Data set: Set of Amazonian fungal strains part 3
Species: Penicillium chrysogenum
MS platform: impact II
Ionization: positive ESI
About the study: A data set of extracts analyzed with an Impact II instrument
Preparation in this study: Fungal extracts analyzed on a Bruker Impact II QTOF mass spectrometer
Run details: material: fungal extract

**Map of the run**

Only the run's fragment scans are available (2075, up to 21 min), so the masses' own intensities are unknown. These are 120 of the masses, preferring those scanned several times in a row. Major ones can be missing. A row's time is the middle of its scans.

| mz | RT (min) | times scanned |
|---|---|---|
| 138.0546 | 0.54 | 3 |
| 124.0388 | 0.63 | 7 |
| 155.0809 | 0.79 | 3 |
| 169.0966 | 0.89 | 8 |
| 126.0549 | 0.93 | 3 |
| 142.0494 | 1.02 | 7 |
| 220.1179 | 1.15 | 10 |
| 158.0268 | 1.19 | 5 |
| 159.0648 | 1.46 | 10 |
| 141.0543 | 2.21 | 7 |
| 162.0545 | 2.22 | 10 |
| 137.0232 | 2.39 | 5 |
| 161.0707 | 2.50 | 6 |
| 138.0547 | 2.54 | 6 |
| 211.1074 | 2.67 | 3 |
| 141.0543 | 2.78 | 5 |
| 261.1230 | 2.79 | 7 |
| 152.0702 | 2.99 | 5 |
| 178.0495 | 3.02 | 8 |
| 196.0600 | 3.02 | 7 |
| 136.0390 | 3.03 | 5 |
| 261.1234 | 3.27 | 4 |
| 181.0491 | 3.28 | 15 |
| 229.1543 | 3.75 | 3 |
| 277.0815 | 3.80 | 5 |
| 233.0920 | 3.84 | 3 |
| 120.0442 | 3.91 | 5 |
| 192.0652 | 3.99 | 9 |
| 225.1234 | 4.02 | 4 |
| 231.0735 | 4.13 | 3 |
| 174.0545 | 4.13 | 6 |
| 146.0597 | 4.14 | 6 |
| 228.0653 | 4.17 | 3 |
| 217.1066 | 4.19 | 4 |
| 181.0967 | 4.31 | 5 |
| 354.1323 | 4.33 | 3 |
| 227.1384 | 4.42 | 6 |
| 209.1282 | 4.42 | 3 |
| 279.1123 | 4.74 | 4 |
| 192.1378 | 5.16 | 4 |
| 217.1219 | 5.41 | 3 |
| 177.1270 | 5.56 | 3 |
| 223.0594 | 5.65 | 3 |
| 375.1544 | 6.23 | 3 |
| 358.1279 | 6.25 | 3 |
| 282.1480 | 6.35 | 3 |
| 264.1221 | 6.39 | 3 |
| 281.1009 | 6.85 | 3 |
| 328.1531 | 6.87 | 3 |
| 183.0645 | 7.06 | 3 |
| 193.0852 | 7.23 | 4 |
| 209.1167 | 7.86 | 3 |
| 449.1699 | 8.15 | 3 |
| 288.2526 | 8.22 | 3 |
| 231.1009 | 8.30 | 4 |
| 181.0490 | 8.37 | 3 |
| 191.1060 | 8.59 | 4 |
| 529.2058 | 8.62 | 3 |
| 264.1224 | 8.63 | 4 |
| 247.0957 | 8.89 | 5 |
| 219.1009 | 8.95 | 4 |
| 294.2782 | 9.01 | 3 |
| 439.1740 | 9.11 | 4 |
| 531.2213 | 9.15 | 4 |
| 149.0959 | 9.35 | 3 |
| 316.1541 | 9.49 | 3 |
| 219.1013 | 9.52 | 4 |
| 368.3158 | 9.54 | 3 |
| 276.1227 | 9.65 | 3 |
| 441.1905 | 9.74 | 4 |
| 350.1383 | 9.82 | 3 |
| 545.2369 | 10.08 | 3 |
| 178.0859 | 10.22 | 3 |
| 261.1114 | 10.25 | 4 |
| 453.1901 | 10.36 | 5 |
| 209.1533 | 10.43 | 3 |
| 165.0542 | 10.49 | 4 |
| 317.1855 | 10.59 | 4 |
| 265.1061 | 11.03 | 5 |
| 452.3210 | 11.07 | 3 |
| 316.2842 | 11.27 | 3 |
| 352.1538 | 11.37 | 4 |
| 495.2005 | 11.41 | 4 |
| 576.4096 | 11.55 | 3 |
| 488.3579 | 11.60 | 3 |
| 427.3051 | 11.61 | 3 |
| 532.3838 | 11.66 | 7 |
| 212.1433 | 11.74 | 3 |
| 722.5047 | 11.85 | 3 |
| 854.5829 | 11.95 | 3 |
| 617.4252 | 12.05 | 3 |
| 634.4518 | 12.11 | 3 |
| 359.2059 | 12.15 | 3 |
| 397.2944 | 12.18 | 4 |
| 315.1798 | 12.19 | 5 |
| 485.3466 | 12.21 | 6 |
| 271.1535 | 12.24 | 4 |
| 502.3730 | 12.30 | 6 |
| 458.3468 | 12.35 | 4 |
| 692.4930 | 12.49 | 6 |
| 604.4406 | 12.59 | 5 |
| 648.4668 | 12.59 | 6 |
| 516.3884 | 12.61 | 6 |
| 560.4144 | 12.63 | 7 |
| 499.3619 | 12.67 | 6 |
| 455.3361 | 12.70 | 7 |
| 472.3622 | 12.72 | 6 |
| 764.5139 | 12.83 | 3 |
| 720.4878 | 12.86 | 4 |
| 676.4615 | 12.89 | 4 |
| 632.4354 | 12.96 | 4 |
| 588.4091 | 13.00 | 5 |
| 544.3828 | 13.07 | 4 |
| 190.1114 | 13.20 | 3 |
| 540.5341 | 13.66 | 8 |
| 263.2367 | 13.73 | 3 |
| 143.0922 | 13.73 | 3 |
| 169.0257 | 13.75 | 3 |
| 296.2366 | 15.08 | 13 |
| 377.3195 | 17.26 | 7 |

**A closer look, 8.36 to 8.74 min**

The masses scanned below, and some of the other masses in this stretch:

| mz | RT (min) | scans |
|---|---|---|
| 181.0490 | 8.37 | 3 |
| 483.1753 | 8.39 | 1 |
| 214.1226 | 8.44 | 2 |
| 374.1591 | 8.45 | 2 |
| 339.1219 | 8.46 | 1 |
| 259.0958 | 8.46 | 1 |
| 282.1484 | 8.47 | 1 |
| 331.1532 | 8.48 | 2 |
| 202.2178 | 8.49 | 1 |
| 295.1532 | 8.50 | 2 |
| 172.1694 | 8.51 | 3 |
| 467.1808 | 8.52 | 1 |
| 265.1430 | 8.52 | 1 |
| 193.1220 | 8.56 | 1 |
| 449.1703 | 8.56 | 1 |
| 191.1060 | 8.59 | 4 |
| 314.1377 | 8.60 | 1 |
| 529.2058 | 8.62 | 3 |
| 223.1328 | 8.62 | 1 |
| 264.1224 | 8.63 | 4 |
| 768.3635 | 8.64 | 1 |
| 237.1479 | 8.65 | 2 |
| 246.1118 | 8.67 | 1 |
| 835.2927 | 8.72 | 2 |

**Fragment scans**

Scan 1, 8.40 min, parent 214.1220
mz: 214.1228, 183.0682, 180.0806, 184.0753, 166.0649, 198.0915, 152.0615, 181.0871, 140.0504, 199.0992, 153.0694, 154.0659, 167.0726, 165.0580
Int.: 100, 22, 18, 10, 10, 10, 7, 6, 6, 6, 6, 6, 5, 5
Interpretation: Precursor ion composition C14H16NO+; no structure assigned.
Peak formulas, by exact mass: 214.1228 precursor; 199.0992 C13H13NO+•; 198.0915 C13H12NO+ loss of CH4; 184.0753 C12H10NO+ loss of C2H6; 180.0806 C13H10N+; 167.0726 C12H9N+•; 166.0649 C12H8N+; 154.0659 C11H8N+ loss of C3H8O; 153.0694 C12H9+ loss of C2H7NO; 152.0615 C12H8+•; 140.0504 C10H6N+ loss of C4H10O

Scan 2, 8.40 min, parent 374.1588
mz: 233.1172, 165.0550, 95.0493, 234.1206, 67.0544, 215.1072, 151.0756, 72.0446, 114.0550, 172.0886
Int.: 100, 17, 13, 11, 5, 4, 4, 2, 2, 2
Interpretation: Tentative composition C20H24NO6+. (p = 0.81).
Peak formulas, by exact mass: 233.1172 C14H17O3+; 165.0550 C9H9O3+; 95.0493 C6H7O+; 67.0544 C5H7+

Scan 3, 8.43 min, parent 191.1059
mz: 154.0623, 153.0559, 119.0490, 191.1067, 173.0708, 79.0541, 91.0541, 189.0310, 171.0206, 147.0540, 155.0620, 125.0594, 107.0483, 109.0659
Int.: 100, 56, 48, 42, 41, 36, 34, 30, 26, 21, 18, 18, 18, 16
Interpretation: Tentative composition C12H15O2+. Some main peaks are unassigned, so the spectrum may be mixed.

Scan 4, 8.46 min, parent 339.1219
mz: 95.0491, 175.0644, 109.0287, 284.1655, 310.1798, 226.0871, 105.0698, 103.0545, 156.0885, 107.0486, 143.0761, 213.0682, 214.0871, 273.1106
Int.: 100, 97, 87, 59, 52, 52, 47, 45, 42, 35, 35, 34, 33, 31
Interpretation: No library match. Formula: undetermined. By mass alone: 109.0287 C6H5O2+, 105.0698 C8H9+, 103.0545 C8H7+.

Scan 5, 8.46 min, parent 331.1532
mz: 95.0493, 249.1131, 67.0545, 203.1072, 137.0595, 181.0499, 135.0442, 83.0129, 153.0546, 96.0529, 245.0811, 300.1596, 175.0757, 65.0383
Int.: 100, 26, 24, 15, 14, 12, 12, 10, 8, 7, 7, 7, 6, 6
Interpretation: Composition C19H23O5+; not identified further. (p = 1.00).
Peak formulas, by exact mass: 249.1131 C14H17O4+ loss of C5H6O; 245.0811 C14H13O4+ loss of C5H10O; 203.1072 C13H15O2+; 181.0499 C9H9O4+; 175.0757 C11H11O2+; 153.0546 C8H9O3+; 137.0595 C8H9O2+; 135.0442 C8H7O2+; 95.0493 C6H7O+; 83.0129 C4H3O2+; 67.0545 C5H7+; 65.0383 C5H5+

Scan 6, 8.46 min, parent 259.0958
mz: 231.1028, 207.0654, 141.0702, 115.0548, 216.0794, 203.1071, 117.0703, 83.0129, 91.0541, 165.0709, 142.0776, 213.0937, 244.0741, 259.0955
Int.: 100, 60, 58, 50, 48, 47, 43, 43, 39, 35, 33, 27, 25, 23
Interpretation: Composition C15H15O4+; not identified further. (p = 0.99).
Peak formulas, by exact mass: 259.0955 precursor; 244.0741 C14H12O4+•; 231.1028 C14H15O3+ loss of CO; 216.0794 C13H12O3+•; 207.0654 C11H11O4+ loss of C4H4; 203.1071 C13H15O2+ loss of C2O2; 165.0709 C13H9+ loss of C2H6O4; 142.0776 C11H10+•; 141.0702 C11H9+; 117.0703 C9H9+; 115.0548 C9H7+; 91.0541 C7H7+; 83.0129 C4H3O2+

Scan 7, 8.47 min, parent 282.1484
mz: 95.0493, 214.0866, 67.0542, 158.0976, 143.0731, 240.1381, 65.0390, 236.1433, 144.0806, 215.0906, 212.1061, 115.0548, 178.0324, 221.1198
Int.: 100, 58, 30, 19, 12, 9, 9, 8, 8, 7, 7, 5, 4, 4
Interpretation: C18H20NO2+; most likely C18H19NO2 as [M+H]+. No structure assigned. (p = 0.84).
Peak formulas, by exact mass: 240.1381 C16H18NO+ loss of C2H2O; 236.1433 C17H18N+ loss of CH2O2; 214.0866 C13H12NO2+ loss of C5H8; 212.1061 C14H14NO+ loss of C4H6O; 144.0806 C10H10N+; 143.0731 C10H9N+•; 115.0548 C9H7+; 95.0493 C6H7O+; 67.0542 C5H7+; 65.0390 C5H5+

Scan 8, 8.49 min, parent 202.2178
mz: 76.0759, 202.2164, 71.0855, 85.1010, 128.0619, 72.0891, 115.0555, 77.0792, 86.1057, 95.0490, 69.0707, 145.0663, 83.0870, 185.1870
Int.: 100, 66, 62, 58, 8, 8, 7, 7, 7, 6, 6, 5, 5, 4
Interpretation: C12H28NO+; most likely C12H27NO as [M+H]+. No structure assigned. (p = 0.86).
Peak formulas, by exact mass: 202.2164 precursor; 85.1010 C6H13+; 76.0759 C3H10NO+; 71.0855 C5H11+; 69.0707 C5H9+

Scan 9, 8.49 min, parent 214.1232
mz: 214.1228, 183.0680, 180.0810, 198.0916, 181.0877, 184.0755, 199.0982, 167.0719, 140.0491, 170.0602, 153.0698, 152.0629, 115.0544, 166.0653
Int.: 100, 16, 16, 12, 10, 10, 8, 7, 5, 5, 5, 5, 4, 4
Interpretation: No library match. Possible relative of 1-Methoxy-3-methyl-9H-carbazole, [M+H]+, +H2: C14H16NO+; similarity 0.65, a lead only. Candidate ion formulas, none certain: C14H16NO+ 0.88. Assuming C14H16NO+: assigned ions: 198.0916 C13H12NO+, 184.0755 C12H10NO+, 180.0810 C13H10N+, 170.0602 C11H8NO+, 166.0653 C12H8N+, 153.0698 C12H9+, 140.0491 C10H6N+, 115.0544 C9H7+.

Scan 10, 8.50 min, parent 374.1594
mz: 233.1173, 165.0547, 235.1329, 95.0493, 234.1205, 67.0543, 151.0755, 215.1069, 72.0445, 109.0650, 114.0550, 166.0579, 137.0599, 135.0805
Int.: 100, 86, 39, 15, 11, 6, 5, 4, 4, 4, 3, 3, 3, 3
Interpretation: Tentative composition C20H24NO6+. (p = 0.81).
Peak formulas, by exact mass: 235.1329 C14H19O3+; 233.1173 C14H17O3+; 165.0547 C9H9O3+; 151.0755 C9H11O2+; 95.0493 C6H7O+; 67.0543 C5H7+

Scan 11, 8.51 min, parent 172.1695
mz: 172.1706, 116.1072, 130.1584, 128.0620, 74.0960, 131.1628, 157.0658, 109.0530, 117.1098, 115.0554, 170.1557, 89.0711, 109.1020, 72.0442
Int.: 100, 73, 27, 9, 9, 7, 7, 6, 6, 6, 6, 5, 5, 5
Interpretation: C10H22NO+; most likely C10H21NO as [M+H]+. No structure assigned. (p = 0.90).
Peak formulas, by exact mass: 172.1706 precursor; 130.1584 C8H20N+ loss of C2H2O; 116.1072 C6H14NO+ loss of C4H8; 109.1020 C8H13+; 74.0960 C4H12N+ loss of C6H10O; 72.0442 C3H6NO+

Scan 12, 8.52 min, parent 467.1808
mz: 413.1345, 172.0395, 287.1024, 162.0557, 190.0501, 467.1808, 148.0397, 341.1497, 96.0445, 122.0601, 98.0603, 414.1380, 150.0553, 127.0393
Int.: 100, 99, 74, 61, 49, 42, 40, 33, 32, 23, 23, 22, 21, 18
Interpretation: Tentative composition C25H27N2O7+. This ion alone may not settle the call. (p = 0.63).
Peak formulas, by exact mass: 467.1808 precursor; 413.1345 C21H21N2O7+ loss of C4H6; 341.1497 C19H21N2O4+; 287.1024 C15H15N2O4+; 190.0501 C10H8NO3+; 172.0395 C10H6NO2+; 162.0557 C9H8NO2+; 150.0553 C8H8NO2+; 148.0397 C8H6NO2+; 127.0393 C6H7O3+; 122.0601 C7H8NO+; 98.0603 C5H8NO+; 96.0445 C5H6NO+

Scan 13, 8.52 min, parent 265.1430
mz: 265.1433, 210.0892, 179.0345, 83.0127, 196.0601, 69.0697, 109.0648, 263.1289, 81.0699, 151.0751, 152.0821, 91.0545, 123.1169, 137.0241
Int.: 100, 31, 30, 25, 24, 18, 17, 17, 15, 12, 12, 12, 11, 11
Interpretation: C15H21O4+; most likely C15H20O4 as [M+H]+. No structure assigned. (p = 0.91).
Peak formulas, by exact mass: 265.1433 precursor; 210.0892 C11H14O4+•; 179.0345 C9H7O4+ loss of C6H14; 151.0751 C9H11O2+; 137.0241 C7H5O3+; 123.1169 C9H15+; 109.0648 C7H9O+; 91.0545 C7H7+; 83.0127 C4H3O2+; 81.0699 C6H9+; 69.0697 C5H9+

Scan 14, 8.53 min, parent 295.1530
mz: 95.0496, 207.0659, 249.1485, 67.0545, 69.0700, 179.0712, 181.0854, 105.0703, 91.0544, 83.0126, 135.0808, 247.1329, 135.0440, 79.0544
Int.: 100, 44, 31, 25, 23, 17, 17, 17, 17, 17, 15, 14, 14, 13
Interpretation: C16H23O5+; most likely C16H22O5 as [M+H]+. No structure assigned. (p = 0.96).
Peak formulas, by exact mass: 249.1485 C15H21O3+ loss of CH2O2; 247.1329 C15H19O3+ loss of CH4O2; 207.0659 C11H11O4+ loss of C5H12O; 181.0854 C10H13O3+; 179.0712 C10H11O3+; 135.0808 C9H11O+; 135.0440 C8H7O2+; 105.0703 C8H9+; 95.0496 C6H7O+; 91.0544 C7H7+; 83.0126 C4H3O2+; 79.0544 C6H7+; 69.0700 C5H9+; 67.0545 C5H7+

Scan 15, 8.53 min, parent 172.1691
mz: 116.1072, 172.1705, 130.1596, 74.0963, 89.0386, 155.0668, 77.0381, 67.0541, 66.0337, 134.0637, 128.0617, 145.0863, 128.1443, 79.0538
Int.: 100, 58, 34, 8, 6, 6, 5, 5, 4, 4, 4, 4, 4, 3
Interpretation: C10H22NO+; most likely C10H21NO as [M+H]+. No structure assigned. (p = 0.92).
Peak formulas, by exact mass: 172.1705 precursor; 130.1596 C8H20N+ loss of C2H2O; 116.1072 C6H14NO+ loss of C4H8; 74.0963 C4H12N+ loss of C6H10O; 67.0541 C5H7+

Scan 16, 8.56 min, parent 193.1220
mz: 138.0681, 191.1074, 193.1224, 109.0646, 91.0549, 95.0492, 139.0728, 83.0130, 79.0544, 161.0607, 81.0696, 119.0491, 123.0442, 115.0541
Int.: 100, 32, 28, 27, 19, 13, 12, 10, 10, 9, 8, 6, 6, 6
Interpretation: C12H17O2+; most likely C12H16O2 as [M+H]+. No structure assigned. (p = 0.92).
Chance of each structure for C12H16O2 [M+H]+: CC=CCCc1cc(O)c(C)c(O)c1 (in silico), p=7%; C=C(C)CC1(C)CC(=O)C(C)=CC1=O, p=3%; not listed, p=90%
Peak formulas, by exact mass: 193.1224 precursor; 138.0681 C8H10O2+•; 123.0442 C7H7O2+ loss of C5H10; 119.0491 C8H7O+ loss of C4H10O; 115.0541 C9H7+; 109.0646 C7H9O+ loss of C5H8O; 95.0492 C6H7O+ loss of C6H10O; 91.0549 C7H7+; 83.0130 C4H3O2+; 81.0696 C6H9+; 79.0544 C6H7+

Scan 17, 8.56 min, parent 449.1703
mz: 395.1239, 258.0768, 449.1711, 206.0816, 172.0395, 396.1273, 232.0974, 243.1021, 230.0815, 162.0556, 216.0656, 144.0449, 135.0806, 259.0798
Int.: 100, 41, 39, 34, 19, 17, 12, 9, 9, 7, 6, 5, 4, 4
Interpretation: C25H25N2O6+; most likely C25H24N2O6 as [M+H]+. No structure assigned. (p = 0.77).
Peak formulas, by exact mass: 449.1711 precursor; 395.1239 C21H19N2O6+ loss of C4H6; 258.0768 C14H12NO4+; 243.1021 C15H15O3+; 232.0974 C13H14NO3+; 230.0815 C13H12NO3+; 216.0656 C12H10NO3+; 206.0816 C11H12NO3+; 172.0395 C10H6NO2+; 162.0556 C9H8NO2+; 144.0449 C9H6NO+; 135.0806 C9H11O+

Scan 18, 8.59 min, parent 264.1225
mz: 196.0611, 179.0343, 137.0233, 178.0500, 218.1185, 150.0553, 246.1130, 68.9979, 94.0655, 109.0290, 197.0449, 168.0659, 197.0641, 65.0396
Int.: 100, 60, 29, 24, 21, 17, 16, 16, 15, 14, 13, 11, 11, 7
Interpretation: C14H18NO4+; most likely C14H17NO4 as [M+H]+. No structure assigned. (p = 0.95).
Peak formulas, by exact mass: 246.1130 C14H16NO3+ loss of H2O; 218.1185 C13H16NO2+ loss of CH2O2; 196.0611 C9H10NO4+ loss of C5H8; 179.0343 C9H7O4+ loss of C5H11N; 178.0500 C9H8NO3+ loss of C5H10O; 168.0659 C8H10NO3+ loss of C6H8O; 150.0553 C8H8NO2+; 137.0233 C7H5O3+; 109.0290 C6H5O2+; 94.0655 C6H8N+; 68.9979 C3HO2+; 65.0396 C5H5+

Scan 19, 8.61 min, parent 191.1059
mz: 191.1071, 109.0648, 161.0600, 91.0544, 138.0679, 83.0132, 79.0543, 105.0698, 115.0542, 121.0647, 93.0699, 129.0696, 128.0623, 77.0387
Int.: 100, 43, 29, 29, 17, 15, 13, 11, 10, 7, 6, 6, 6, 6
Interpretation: Composition C12H15O2+; not identified further. (p = 1.00).
Peak formulas, by exact mass: 191.1071 precursor; 161.0600 C10H9O2+ loss of C2H6; 138.0679 C8H10O2+•; 129.0696 C10H9+ loss of C2H6O2; 128.0623 C10H8+•; 121.0647 C8H9O+ loss of C4H6O; 115.0542 C9H7+ loss of C3H8O2; 109.0648 C7H9O+ loss of C5H6O; 105.0698 C8H9+ loss of C4H6O2; 93.0699 C7H9+ loss of C5H6O2; 91.0544 C7H7+; 83.0132 C4H3O2+; 79.0543 C6H7+; 77.0387 C6H5+

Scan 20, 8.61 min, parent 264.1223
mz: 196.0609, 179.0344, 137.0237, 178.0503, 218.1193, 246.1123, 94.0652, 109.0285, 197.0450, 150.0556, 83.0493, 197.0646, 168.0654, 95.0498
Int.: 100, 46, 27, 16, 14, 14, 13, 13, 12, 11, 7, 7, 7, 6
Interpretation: C14H18NO4+; most likely C14H17NO4 as [M+H]+. No structure assigned. (p = 0.96).
Peak formulas, by exact mass: 246.1123 C14H16NO3+ loss of H2O; 196.0609 C9H10NO4+ loss of C5H8; 179.0344 C9H7O4+ loss of C5H11N; 178.0503 C9H8NO3+ loss of C5H10O; 168.0654 C8H10NO3+ loss of C6H8O; 150.0556 C8H8NO2+; 137.0237 C7H5O3+; 109.0285 C6H5O2+; 95.0498 C6H7O+; 94.0652 C6H8N+; 83.0493 C5H7O+

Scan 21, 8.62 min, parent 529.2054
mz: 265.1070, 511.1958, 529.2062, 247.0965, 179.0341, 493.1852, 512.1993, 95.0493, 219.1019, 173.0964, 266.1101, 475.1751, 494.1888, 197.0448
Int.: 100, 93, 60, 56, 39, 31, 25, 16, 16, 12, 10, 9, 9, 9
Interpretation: Composition C28H33O10+; not identified further. (p = 1.00). Likely class: Organooxygen compounds.
Peak formulas, by exact mass: 529.2062 precursor; 511.1958 C28H31O9+ loss of H2O; 493.1852 C28H29O8+ loss of 2 H2O; 475.1751 C28H27O7+ loss of 3 H2O; 265.1070 C14H17O5+; 247.0965 C14H15O4+; 219.1019 C13H15O3+; 197.0448 C9H9O5+; 179.0341 C9H7O4+; 173.0964 C12H13O+; 95.0493 C6H7O+

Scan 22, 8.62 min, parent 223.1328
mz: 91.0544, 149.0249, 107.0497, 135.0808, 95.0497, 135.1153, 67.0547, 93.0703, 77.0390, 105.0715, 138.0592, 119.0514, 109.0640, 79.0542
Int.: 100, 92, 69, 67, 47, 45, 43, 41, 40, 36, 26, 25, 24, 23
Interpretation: C13H19O3+; most likely C13H18O3 as [M+H]+. No structure assigned.

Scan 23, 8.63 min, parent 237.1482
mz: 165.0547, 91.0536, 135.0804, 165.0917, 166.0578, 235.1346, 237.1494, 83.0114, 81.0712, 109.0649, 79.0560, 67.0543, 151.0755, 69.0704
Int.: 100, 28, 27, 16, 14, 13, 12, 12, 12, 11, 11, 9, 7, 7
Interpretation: Composition C14H21O3+; not identified further. (p = 0.98).
Peak formulas, by exact mass: 237.1494 precursor; 165.0917 C10H13O2+ loss of C4H8O; 165.0547 C9H9O3+ loss of C5H12; 151.0755 C9H11O2+ loss of C5H10O; 135.0804 C9H11O+; 109.0649 C7H9O+; 91.0536 C7H7+; 69.0704 C5H9+; 67.0543 C5H7+

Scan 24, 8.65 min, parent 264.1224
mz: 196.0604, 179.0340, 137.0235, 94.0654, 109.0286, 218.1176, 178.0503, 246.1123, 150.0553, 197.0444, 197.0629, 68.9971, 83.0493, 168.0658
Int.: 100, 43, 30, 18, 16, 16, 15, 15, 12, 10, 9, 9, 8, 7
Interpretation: C14H18NO4+; most likely C14H17NO4 as [M+H]+. No structure assigned. (p = 0.96).
Peak formulas, by exact mass: 246.1123 C14H16NO3+ loss of H2O; 218.1176 C13H16NO2+ loss of CH2O2; 196.0604 C9H10NO4+ loss of C5H8; 179.0340 C9H7O4+ loss of C5H11N; 178.0503 C9H8NO3+ loss of C5H10O; 168.0658 C8H10NO3+ loss of C6H8O; 150.0553 C8H8NO2+; 137.0235 C7H5O3+; 109.0286 C6H5O2+; 94.0654 C6H8N+; 83.0493 C5H7O+; 68.9971 C3HO2+

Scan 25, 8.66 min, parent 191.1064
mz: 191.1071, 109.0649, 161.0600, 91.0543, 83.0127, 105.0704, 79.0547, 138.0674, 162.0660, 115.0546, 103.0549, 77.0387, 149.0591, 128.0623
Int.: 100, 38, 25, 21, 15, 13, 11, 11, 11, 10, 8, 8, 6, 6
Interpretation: Composition C12H15O2+; not identified further. (p = 1.00).
Peak formulas, by exact mass: 191.1071 precursor; 161.0600 C10H9O2+ loss of C2H6; 149.0591 C9H9O2+ loss of C3H6; 138.0674 C8H10O2+•; 128.0623 C10H8+•; 115.0546 C9H7+ loss of C3H8O2; 109.0649 C7H9O+ loss of C5H6O; 105.0704 C8H9+ loss of C4H6O2; 103.0549 C8H7+ loss of C4H8O2; 91.0543 C7H7+; 83.0127 C4H3O2+; 79.0547 C6H7+; 77.0387 C6H5+

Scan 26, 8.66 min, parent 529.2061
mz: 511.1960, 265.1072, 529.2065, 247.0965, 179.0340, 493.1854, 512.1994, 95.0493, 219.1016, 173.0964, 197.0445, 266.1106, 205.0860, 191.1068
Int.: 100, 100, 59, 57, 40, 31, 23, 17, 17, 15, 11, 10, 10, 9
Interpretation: Composition C28H33O10+; not identified further. (p = 1.00).
Peak formulas, by exact mass: 529.2065 precursor; 511.1960 C28H31O9+ loss of H2O; 493.1854 C28H29O8+ loss of 2 H2O; 265.1072 C14H17O5+; 247.0965 C14H15O4+; 219.1016 C13H15O3+; 205.0860 C12H13O3+; 197.0445 C9H9O5+; 191.1068 C12H15O2+; 179.0340 C9H7O4+; 173.0964 C12H13O+; 95.0493 C6H7O+

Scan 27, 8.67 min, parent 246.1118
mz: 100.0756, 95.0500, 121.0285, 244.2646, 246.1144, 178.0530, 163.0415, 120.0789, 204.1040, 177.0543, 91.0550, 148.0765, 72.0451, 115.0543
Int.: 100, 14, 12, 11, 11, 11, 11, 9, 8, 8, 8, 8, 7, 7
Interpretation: Tentative composition C14H16NO3+. (p = 0.87).
Peak formulas, by exact mass: 246.1144 precursor; 177.0543 C10H9O3+ loss of C4H7N; 148.0765 C9H10NO+ loss of C5H6O2; 121.0285 C7H5O2+; 115.0543 C9H7+; 100.0756 C5H10NO+; 95.0500 C6H7O+; 91.0550 C7H7+; 72.0451 C3H6NO+

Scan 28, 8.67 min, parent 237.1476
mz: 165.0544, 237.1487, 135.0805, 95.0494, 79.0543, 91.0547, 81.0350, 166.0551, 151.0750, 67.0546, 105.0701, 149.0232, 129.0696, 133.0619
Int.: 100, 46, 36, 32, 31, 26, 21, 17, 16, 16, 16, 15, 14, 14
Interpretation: C14H21O3+; most likely C14H20O3 as [M+H]+. No structure assigned. (p = 0.84).
Peak formulas, by exact mass: 237.1487 precursor; 165.0544 C9H9O3+ loss of C5H12; 151.0750 C9H11O2+ loss of C5H10O; 135.0805 C9H11O+; 129.0696 C10H9+; 105.0701 C8H9+; 95.0494 C6H7O+; 91.0547 C7H7+; 79.0543 C6H7+; 67.0546 C5H7+

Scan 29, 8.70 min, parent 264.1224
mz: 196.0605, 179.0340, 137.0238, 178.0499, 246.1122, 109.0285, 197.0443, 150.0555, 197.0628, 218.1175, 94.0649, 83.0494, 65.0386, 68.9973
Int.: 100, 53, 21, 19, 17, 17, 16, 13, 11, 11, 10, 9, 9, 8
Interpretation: C14H18NO4+; most likely C14H17NO4 as [M+H]+. No structure assigned. (p = 0.96).
Peak formulas, by exact mass: 246.1122 C14H16NO3+ loss of H2O; 218.1175 C13H16NO2+ loss of CH2O2; 196.0605 C9H10NO4+ loss of C5H8; 179.0340 C9H7O4+ loss of C5H11N; 178.0499 C9H8NO3+ loss of C5H10O; 150.0555 C8H8NO2+; 137.0238 C7H5O3+; 109.0285 C6H5O2+; 94.0649 C6H8N+; 83.0494 C5H7O+; 68.9973 C3HO2+; 65.0386 C5H5+

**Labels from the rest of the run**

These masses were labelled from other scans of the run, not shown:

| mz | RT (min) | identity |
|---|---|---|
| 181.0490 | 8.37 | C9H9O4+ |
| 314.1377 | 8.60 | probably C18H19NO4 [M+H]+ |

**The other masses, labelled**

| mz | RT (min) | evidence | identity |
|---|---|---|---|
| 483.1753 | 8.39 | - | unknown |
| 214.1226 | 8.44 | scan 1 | C14H16NO+ |
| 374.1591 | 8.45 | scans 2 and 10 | tentatively C20H24NO6+ |
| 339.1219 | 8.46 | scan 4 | unknown |
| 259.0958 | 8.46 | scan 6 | C15H15O4+ |
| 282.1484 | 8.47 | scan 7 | probably C18H19NO2 [M+H]+ |
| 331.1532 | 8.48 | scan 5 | C19H23O5+ |
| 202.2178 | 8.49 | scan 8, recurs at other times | probably C12H27NO [M+H]+ (perhaps background, or a peak's tail) |
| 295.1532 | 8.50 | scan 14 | probably C16H22O5 [M+H]+ |
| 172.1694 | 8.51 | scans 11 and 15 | probably C10H21NO [M+H]+ |
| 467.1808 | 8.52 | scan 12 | tentatively C25H27N2O7+ |
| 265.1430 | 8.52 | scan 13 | probably C15H20O4 [M+H]+ |
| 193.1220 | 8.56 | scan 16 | probably C12H16O2 [M+H]+ |
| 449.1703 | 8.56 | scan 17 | probably C25H24N2O6 [M+H]+ |
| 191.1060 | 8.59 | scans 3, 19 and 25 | tentatively C12H15O2+ (the spectrum may be mixed) |
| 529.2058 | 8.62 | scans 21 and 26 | C28H33O10+ |
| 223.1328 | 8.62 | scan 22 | probably C13H18O3 [M+H]+ |
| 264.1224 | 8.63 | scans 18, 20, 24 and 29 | probably C14H17NO4 [M+H]+ |
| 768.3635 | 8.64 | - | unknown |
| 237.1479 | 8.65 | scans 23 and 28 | probably C14H20O3 [M+H]+ |
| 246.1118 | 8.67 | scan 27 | tentatively C14H16NO3+ |
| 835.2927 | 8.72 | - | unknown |